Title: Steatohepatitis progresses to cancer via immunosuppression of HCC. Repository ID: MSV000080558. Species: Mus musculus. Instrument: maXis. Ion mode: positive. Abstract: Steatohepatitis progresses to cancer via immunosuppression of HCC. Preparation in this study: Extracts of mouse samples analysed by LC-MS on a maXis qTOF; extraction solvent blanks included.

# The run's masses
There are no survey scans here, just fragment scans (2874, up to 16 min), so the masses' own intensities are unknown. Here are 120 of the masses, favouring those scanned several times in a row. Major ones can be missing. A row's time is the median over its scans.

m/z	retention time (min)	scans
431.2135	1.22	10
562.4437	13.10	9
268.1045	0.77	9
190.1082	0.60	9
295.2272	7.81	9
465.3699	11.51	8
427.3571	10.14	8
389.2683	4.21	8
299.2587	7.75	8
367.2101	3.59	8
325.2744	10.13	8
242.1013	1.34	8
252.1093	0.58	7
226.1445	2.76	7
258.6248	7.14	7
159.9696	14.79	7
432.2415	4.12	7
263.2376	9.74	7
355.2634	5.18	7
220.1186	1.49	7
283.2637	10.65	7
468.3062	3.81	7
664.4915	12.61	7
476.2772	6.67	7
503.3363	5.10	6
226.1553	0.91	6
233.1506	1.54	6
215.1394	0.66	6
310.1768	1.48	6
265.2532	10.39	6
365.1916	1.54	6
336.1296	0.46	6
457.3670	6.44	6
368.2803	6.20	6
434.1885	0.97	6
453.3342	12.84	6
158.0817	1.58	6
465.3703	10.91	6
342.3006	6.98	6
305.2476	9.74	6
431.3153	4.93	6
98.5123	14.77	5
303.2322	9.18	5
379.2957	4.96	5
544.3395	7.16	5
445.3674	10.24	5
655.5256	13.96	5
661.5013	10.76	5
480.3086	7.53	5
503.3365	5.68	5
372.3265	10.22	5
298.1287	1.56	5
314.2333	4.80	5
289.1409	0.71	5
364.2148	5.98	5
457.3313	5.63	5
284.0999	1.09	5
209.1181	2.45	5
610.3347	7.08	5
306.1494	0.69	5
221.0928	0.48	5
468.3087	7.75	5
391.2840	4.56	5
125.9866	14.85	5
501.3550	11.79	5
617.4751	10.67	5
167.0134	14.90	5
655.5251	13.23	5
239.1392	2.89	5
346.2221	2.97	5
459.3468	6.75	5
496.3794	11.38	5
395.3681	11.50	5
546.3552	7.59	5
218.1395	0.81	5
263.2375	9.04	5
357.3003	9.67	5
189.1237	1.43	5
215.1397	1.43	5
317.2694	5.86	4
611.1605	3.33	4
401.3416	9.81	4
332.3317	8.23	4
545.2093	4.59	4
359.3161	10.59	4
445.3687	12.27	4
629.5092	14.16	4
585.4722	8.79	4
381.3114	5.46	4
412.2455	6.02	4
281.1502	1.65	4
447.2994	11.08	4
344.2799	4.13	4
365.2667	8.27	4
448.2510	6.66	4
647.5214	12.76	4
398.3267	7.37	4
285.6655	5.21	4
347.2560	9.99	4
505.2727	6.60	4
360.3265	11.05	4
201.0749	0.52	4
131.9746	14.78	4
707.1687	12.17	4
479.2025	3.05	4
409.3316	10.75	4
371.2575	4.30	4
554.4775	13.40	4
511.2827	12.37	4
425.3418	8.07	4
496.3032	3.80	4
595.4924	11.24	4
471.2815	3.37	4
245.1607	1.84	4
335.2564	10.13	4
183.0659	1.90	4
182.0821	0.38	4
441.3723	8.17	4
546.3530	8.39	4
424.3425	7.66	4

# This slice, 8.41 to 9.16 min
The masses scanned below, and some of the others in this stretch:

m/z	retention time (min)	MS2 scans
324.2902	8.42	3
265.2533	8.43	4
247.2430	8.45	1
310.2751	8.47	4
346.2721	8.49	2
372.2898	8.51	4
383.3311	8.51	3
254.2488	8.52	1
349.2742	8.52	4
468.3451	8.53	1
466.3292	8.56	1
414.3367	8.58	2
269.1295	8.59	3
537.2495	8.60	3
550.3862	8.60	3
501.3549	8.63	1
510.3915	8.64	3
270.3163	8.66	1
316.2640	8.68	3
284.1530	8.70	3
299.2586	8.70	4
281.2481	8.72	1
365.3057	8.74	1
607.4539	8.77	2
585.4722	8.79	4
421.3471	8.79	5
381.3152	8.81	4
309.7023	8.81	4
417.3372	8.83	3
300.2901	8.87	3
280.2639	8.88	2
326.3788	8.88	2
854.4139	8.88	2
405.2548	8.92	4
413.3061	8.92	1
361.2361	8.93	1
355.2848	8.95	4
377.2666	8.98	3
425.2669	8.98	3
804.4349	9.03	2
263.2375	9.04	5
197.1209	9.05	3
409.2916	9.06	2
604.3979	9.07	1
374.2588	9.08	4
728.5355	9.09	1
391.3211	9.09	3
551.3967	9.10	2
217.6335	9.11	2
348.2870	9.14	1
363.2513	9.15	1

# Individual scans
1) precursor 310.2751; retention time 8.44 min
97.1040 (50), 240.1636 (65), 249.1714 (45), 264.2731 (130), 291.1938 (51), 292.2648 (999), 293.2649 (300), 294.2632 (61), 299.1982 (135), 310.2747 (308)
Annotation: The ion is C19H36NO2+. Estimated probability 0.97.
Peak assignments:
  m/z 310.2747 C19H36NO2+ (precursor)
  m/z 292.2648 C19H34NO+ (H2O lost)

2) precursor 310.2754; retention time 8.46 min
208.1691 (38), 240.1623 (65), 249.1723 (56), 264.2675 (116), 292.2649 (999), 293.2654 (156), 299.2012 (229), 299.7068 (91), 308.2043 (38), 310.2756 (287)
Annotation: The ion is C19H36NO2+. Estimated probability 0.94.
Peak assignments:
  m/z 310.2756 C19H36NO2+ (precursor)
  m/z 292.2649 C19H34NO+ (H2O lost)
  m/z 264.2675 C18H34N+ (CH2O2 lost)

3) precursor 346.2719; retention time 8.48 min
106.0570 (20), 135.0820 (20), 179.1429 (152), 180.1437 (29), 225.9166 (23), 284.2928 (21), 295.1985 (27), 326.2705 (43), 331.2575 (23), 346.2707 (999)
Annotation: Ion formula probably C20H37NNaO2+. A better scan would help confirm this.

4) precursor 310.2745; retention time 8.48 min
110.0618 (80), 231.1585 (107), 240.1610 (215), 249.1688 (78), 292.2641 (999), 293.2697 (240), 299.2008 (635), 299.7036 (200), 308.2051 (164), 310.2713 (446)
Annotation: The ion is C19H36NO2+.

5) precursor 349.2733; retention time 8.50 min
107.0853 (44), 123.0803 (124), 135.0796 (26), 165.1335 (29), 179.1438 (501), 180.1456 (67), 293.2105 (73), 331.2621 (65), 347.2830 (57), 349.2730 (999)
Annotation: Likely formula C22H36O3 ([M+H]+, ion C22H37O3+). Estimated probability 0.79.
Candidates for C22H36O3 [M+H]+, with the chance of each:
  CCCC=Cc1oc(CCCCCCCCCCC(=O)O)c(C)c1C, p=0.20
  12,15-Epoxy-13,14-dimethyleicosa-10,12,14-trienoic acid, CCCCCc1oc(C=CCCCCCCCCC(=O)O)c(C)c1C, p=0.14
  C=CC(C)(CCC1C2(C)CCC(O2)C1(C)CCC=C(C)C)OC(C)=O, p=0.04
  something else, p=0.62
Peak assignments:
  m/z 349.2730 C22H37O3+ (precursor)
  m/z 331.2621 C22H35O2+ (H2O lost)
  m/z 293.2105 C18H29O3+ (C4H8 lost)
  m/z 179.1438 C12H19O+ (C10H18O2 lost)
  m/z 123.0803 C8H11O+
  m/z 107.0853 C8H11+

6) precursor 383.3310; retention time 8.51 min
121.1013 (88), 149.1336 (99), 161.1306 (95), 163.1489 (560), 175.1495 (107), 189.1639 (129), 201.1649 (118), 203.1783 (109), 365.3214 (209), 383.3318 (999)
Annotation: The ion is C27H43O+. Estimated probability 1.00.
Peak assignments:
  m/z 383.3318 C27H43O+ (precursor)
  m/z 365.3214 C27H41+ (H2O lost)
  m/z 201.1649 C15H21+ (C12H22O lost)
  m/z 189.1639 C14H21+ (C13H22O lost)
  m/z 175.1495 C13H19+
  m/z 163.1489 C12H19+
  m/z 149.1336 C11H17+
  m/z 121.1013 C9H13+

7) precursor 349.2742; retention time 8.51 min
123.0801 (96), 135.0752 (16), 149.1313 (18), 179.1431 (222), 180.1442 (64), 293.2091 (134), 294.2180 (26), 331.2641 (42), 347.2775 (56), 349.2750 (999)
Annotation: The ion is C22H37O3+. Estimated probability 0.99.
Candidates for C22H36O3 [M+H]+, with the chance of each:
  CCCC=Cc1oc(CCCCCCCCCCC(=O)O)c(C)c1C, p=0.15
  12,15-Epoxy-13,14-dimethyleicosa-10,12,14-trienoic acid, CCCCCc1oc(C=CCCCCCCCCC(=O)O)c(C)c1C, p=0.10
  something else, p=0.75
Peak assignments:
  m/z 349.2750 C22H37O3+ (precursor)
  m/z 331.2641 C22H35O2+ (H2O lost)
  m/z 294.2180 C18H30O3+•
  m/z 179.1431 C12H19O+ (C10H18O2 lost)
  m/z 123.0801 C8H11O+

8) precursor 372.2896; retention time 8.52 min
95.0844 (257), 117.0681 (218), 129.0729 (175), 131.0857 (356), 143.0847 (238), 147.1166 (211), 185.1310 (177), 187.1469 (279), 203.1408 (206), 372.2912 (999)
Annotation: The ion is C24H38NO2+. A better scan would help confirm this.

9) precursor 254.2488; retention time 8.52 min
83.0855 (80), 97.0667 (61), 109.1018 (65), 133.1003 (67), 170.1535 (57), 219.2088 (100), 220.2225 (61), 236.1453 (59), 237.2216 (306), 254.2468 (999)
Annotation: Likely formula C16H31NO ([M+H]+, ion C16H32NO+).

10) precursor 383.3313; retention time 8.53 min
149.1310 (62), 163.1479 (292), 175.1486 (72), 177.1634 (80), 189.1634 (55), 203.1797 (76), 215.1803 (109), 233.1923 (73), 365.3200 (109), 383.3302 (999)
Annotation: The ion is C27H43O+. Estimated probability 1.00.
Peak assignments:
  m/z 383.3302 C27H43O+ (precursor)
  m/z 365.3200 C27H41+ (H2O lost)
  m/z 215.1803 C16H23+ (C11H20O lost)
  m/z 203.1797 C15H23+ (C12H20O lost)
  m/z 189.1634 C14H21+ (C13H22O lost)
  m/z 177.1634 C13H21+
  m/z 175.1486 C13H19+
  m/z 163.1479 C12H19+

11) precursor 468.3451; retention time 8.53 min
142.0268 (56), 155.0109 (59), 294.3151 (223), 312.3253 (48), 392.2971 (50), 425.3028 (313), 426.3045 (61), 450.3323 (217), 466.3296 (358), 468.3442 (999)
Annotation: The ion is C23H51NO6P+. Estimated probability 1.00.
Peak assignments:
  m/z 468.3442 C23H51NO6P+ (precursor)
  m/z 450.3323 C23H49NO5P+ (H2O lost)
  m/z 425.3028 C21H46O6P+ (C2H5N lost)
  m/z 312.3253 C20H42NO+ (C3H9O5P lost)
  m/z 294.3151 C20H40N+
  m/z 155.0109 C3H8O5P+
  m/z 142.0268 C2H9NO4P+

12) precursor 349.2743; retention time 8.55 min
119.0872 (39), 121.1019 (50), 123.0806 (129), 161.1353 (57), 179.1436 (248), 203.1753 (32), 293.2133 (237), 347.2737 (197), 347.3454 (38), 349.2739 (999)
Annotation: The ion is C22H37O3+. Estimated probability 0.99.
Candidates for C22H36O3 [M+H]+, with the chance of each:
  CCCC=Cc1oc(CCCCCCCCCCC(=O)O)c(C)c1C, p=0.15
  12,15-Epoxy-13,14-dimethyleicosa-10,12,14-trienoic acid, CCCCCc1oc(C=CCCCCCCCCC(=O)O)c(C)c1C, p=0.11
  something else, p=0.74
Peak assignments:
  m/z 349.2739 C22H37O3+ (precursor)
  m/z 293.2133 C18H29O3+ (C4H8 lost)
  m/z 179.1436 C12H19O+ (C10H18O2 lost)
  m/z 123.0806 C8H11O+
  m/z 121.1019 C9H13+

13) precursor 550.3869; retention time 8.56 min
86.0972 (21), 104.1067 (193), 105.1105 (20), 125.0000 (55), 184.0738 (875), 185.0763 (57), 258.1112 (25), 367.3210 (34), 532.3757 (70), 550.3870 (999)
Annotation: Level 3: LPC 20:1 | C28H56NO7P | [M+H]+.
Peak assignments:
  m/z 550.3870 C28H57NO7P+ (precursor)
  m/z 532.3757 C28H55NO6P+ (H2O lost)
  m/z 184.0738 C5H15NO4P+
  m/z 125.0000 C2H6O4P+
  m/z 104.1067 C5H14NO+

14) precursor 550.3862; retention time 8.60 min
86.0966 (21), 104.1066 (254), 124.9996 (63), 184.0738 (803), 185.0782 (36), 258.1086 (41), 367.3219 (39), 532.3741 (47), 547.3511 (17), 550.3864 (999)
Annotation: LPC 20:1, C28H56NO7P, [M+H]+; lysophosphatidylcholine by its class-specific fragments.
Peak assignments:
  m/z 550.3864 C28H57NO7P+ (precursor)
  m/z 532.3741 C28H55NO6P+ (H2O lost)
  m/z 367.3219 C23H43O3+ (C5H14NO4P lost)
  m/z 184.0738 C5H15NO4P+
  m/z 124.9996 C2H6O4P+
  m/z 104.1066 C5H14NO+

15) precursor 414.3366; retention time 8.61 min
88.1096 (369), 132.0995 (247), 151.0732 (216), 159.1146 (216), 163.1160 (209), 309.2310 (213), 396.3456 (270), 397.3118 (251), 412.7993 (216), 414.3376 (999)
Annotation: Ion formula probably C27H44NO2+. Some main peaks are unassigned, so the spectrum may be mixed.

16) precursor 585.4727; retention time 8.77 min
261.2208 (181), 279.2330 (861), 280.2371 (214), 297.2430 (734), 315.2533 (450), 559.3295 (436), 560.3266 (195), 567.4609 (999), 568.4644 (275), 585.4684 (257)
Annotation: Ion formula probably C34H65O7+.
Peak assignments:
  m/z 585.4684 C34H65O7+ (precursor)
  m/z 567.4609 C34H63O6+ (H2O lost)
  m/z 315.2533 C18H35O4+
  m/z 297.2430 C18H33O3+
  m/z 279.2330 C18H31O2+
  m/z 261.2208 C18H29O+

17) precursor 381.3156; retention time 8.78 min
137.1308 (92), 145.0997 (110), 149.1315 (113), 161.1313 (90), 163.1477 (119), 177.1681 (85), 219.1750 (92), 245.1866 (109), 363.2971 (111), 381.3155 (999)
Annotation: Ion formula probably C27H41O+.

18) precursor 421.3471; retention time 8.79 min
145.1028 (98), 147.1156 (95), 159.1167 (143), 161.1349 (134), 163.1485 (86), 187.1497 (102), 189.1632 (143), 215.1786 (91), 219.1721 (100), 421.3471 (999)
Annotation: The ion is C30H45O+. A better scan would help confirm this. Estimated probability 0.96.
Peak assignments:
  m/z 421.3471 C30H45O+ (precursor)
  m/z 215.1786 C16H23+
  m/z 189.1632 C14H21+
  m/z 187.1497 C14H19+
  m/z 163.1485 C12H19+
  m/z 159.1167 C12H15+

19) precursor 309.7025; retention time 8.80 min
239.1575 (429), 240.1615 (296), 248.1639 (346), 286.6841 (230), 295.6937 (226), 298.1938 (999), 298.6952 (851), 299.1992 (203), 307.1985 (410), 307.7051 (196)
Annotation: Formula: undetermined. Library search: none.

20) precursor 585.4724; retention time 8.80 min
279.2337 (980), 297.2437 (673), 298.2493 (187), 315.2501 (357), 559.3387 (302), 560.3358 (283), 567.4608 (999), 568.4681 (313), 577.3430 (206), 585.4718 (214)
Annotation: Ion formula probably C34H65O7+.
Peak assignments:
  m/z 585.4718 C34H65O7+ (precursor)
  m/z 567.4608 C34H63O6+ (H2O lost)
  m/z 297.2437 C18H33O3+
  m/z 279.2337 C18H31O2+

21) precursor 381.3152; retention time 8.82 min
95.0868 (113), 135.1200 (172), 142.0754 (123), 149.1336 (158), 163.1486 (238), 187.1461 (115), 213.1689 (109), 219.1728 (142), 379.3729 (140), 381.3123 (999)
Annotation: Low-mass fragments fit 163.1486 C12H19+, 149.1336 C11H17+. Formula: undetermined. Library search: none.

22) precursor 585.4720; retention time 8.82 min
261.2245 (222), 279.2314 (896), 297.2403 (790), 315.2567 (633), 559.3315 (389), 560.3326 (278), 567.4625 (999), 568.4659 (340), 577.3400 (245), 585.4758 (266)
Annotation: Ion formula probably C34H65O7+. A better scan would help confirm this.

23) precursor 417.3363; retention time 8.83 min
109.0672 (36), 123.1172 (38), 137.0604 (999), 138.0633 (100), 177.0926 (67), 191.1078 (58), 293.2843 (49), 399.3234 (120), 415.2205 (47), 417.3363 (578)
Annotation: The ion is C27H45O3+. Estimated probability 0.92.
Peak assignments:
  m/z 417.3363 C27H45O3+ (precursor)
  m/z 293.2843 C20H37O+ (C7H8O2 lost)
  m/z 191.1078 C12H15O2+
  m/z 137.0604 C8H9O2+

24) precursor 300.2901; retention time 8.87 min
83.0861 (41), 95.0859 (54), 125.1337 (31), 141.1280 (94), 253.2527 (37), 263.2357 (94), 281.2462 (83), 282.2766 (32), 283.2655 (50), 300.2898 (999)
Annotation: Ion formula probably C18H38NO2+.

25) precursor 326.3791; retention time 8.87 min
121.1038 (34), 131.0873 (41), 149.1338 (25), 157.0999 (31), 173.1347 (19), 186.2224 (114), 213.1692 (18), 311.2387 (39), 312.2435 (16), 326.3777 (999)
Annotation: Tentatively Didecyl-dimethylammonium, CCCCCCCCCC[N+](C)(C)CCCCCCCCCC or a related isomer (C22H48N, [M]+).

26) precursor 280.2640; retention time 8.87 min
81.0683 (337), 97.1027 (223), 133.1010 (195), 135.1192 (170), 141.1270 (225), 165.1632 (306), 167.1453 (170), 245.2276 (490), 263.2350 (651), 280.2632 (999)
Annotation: The ion is C18H34NO+.

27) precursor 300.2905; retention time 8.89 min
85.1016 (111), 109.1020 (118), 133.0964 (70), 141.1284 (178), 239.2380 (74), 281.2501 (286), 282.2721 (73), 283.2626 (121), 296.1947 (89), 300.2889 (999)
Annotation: Ion formula probably C18H38NO2+.

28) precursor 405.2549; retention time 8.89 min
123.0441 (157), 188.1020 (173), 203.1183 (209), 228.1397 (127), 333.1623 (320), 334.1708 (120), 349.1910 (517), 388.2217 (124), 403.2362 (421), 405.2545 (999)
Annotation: Ion formula probably C26H33N2O2+.

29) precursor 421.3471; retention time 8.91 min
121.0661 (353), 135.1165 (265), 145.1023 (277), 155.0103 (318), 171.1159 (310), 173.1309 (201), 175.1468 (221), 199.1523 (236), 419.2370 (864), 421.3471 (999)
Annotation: Ion formula probably C30H45O+.

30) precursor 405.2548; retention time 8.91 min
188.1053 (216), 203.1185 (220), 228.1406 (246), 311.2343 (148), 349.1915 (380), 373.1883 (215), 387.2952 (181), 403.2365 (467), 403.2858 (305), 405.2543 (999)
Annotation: Precursor loses C4H8 to 349.1915. Formula: undetermined. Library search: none.

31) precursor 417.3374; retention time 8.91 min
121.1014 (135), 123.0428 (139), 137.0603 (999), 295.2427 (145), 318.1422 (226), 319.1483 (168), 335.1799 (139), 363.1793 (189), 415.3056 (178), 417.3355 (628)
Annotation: The ion is C27H45O3+.

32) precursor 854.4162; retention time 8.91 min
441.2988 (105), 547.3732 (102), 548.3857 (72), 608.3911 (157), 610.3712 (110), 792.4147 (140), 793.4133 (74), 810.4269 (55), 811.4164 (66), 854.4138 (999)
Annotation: Precursor loses CO2 to 810.4269. Formula: undetermined. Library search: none.

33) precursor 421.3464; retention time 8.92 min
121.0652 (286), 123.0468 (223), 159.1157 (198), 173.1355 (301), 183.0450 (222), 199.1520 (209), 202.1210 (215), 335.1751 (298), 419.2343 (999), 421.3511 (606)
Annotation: Formula: undetermined. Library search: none.

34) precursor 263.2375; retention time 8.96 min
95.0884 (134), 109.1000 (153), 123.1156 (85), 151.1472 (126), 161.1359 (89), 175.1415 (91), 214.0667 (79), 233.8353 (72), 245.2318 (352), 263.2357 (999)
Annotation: The ion is C18H31O+. A better scan would help confirm this.

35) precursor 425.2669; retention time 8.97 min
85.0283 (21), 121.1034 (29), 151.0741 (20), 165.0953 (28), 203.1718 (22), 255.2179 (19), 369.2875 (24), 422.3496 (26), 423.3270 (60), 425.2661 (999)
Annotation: Ion formula probably C25H38NaO4+. Another ion of the same compound would help confirm this.

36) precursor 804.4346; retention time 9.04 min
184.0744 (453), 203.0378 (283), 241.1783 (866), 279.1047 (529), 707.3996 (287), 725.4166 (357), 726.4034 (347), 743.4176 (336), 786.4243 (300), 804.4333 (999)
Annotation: Precursor loses H2O to 786.4243. Formula: undetermined. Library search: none.

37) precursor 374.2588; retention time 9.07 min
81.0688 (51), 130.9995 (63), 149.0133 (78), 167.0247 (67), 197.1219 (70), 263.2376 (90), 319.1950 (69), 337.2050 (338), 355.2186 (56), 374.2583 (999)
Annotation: Formula: undetermined. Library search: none.

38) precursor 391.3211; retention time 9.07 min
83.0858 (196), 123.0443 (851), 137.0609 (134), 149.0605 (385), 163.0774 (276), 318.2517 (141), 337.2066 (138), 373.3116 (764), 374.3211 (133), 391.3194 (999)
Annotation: Likely formula C25H42O3 ([M+H]+, ion C25H43O3+). Estimated probability 0.84.
Candidates for C25H42O3 [M+H]+, with the chance of each:
  1-(3,5-dihydroxyphenyl)nonadecan-2-one, CCCCCCCCCCCCCCCCCC(=O)Cc1cc(O)cc(O)c1, p=0.07
  OCCCCCCCCCCC=CCCCCCCCc1cc(O)cc(O)c1 (in silico), p=0.05
  something else, p=0.88
Peak assignments:
  m/z 391.3194 C25H43O3+ (precursor)
  m/z 374.3211 C25H42O2+•
  m/z 373.3116 C25H41O2+ (H2O lost)
  m/z 149.0605 C9H9O2+
  m/z 137.0609 C8H9O2+
  m/z 123.0443 C7H7O2+
  m/z 83.0858 C6H11+

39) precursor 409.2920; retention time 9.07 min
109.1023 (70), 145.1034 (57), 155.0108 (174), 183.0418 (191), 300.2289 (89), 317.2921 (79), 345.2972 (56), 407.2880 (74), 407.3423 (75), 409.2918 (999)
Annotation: Low-mass fragments fit 109.1023 C8H13+. Formula: undetermined. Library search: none.

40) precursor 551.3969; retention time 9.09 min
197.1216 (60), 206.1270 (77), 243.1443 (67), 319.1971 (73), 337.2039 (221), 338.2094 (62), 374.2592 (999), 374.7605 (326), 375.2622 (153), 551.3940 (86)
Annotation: Ion formula probably C31H56N2O4P+. Another ion of the same compound would help confirm this. Estimated probability 0.69.

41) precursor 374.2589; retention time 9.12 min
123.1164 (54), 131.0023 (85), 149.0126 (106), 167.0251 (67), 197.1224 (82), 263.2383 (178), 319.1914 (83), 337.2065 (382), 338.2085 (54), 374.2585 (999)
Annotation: Low-mass fragments fit 123.1164 C9H15+. Formula: undetermined. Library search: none.

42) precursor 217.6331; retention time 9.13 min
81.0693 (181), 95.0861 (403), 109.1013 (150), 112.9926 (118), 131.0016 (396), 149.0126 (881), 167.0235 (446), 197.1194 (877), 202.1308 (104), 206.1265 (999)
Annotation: Formula: undetermined. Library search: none.

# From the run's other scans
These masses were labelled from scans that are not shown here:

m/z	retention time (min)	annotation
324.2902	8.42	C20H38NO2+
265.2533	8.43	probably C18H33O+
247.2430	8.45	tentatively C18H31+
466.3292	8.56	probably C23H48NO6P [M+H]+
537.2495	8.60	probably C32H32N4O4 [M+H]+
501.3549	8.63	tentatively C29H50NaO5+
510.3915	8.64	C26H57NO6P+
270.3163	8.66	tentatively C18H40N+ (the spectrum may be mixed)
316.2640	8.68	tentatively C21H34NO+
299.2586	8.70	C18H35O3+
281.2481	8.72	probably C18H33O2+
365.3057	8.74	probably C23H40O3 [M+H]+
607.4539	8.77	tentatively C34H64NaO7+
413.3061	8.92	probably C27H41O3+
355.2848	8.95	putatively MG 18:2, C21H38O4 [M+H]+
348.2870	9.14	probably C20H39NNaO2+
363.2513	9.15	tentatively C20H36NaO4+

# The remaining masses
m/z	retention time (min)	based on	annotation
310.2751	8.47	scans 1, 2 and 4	C19H36NO2+
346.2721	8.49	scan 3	tentatively C20H37NNaO2+
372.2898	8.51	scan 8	probably C24H38NO2+
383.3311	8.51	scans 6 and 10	C27H43O+
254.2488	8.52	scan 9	probably C16H31NO [M+H]+
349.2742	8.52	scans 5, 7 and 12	probably C22H36O3 [M+H]+
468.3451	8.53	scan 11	C23H51NO6P+
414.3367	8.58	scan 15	tentatively C27H44NO2+ (the spectrum may be mixed)
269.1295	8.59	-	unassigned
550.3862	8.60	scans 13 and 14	LPC 20:1, C28H56NO7P [M+H]+
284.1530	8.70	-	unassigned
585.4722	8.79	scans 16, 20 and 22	tentatively C34H65O7+
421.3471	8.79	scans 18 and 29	probably C30H45O+
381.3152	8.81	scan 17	tentatively C27H41O+
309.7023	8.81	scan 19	unassigned
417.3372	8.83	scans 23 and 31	C27H45O3+
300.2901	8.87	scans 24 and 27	tentatively C18H38NO2+
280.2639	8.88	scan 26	probably C18H34NO+
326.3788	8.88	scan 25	tentatively Didecyl-dimethylammonium or an isomer, C22H48N [M]+, usually a lab contaminant
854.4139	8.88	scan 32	unassigned
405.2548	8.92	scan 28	tentatively C26H33N2O2+
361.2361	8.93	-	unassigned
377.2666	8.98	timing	probably [M+Na]+ of the molecule that gives 355.2848 (putatively MG 18:2)
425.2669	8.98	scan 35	tentatively C25H38NaO4+
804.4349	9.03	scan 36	unassigned
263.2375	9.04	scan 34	probably C18H31O+
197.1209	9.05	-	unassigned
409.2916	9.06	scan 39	unassigned
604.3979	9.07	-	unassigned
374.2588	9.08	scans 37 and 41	unassigned
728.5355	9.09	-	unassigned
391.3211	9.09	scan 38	probably C25H42O3 [M+H]+
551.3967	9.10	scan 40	tentatively C31H56N2O4P+
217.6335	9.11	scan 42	unassigned

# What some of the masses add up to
- At 8.95 min, 2 masses probably come from one molecule, putatively MG 18:2 (C21H38O4): 355.2848 [M+H]+ and 377.2666 [M+Na]+.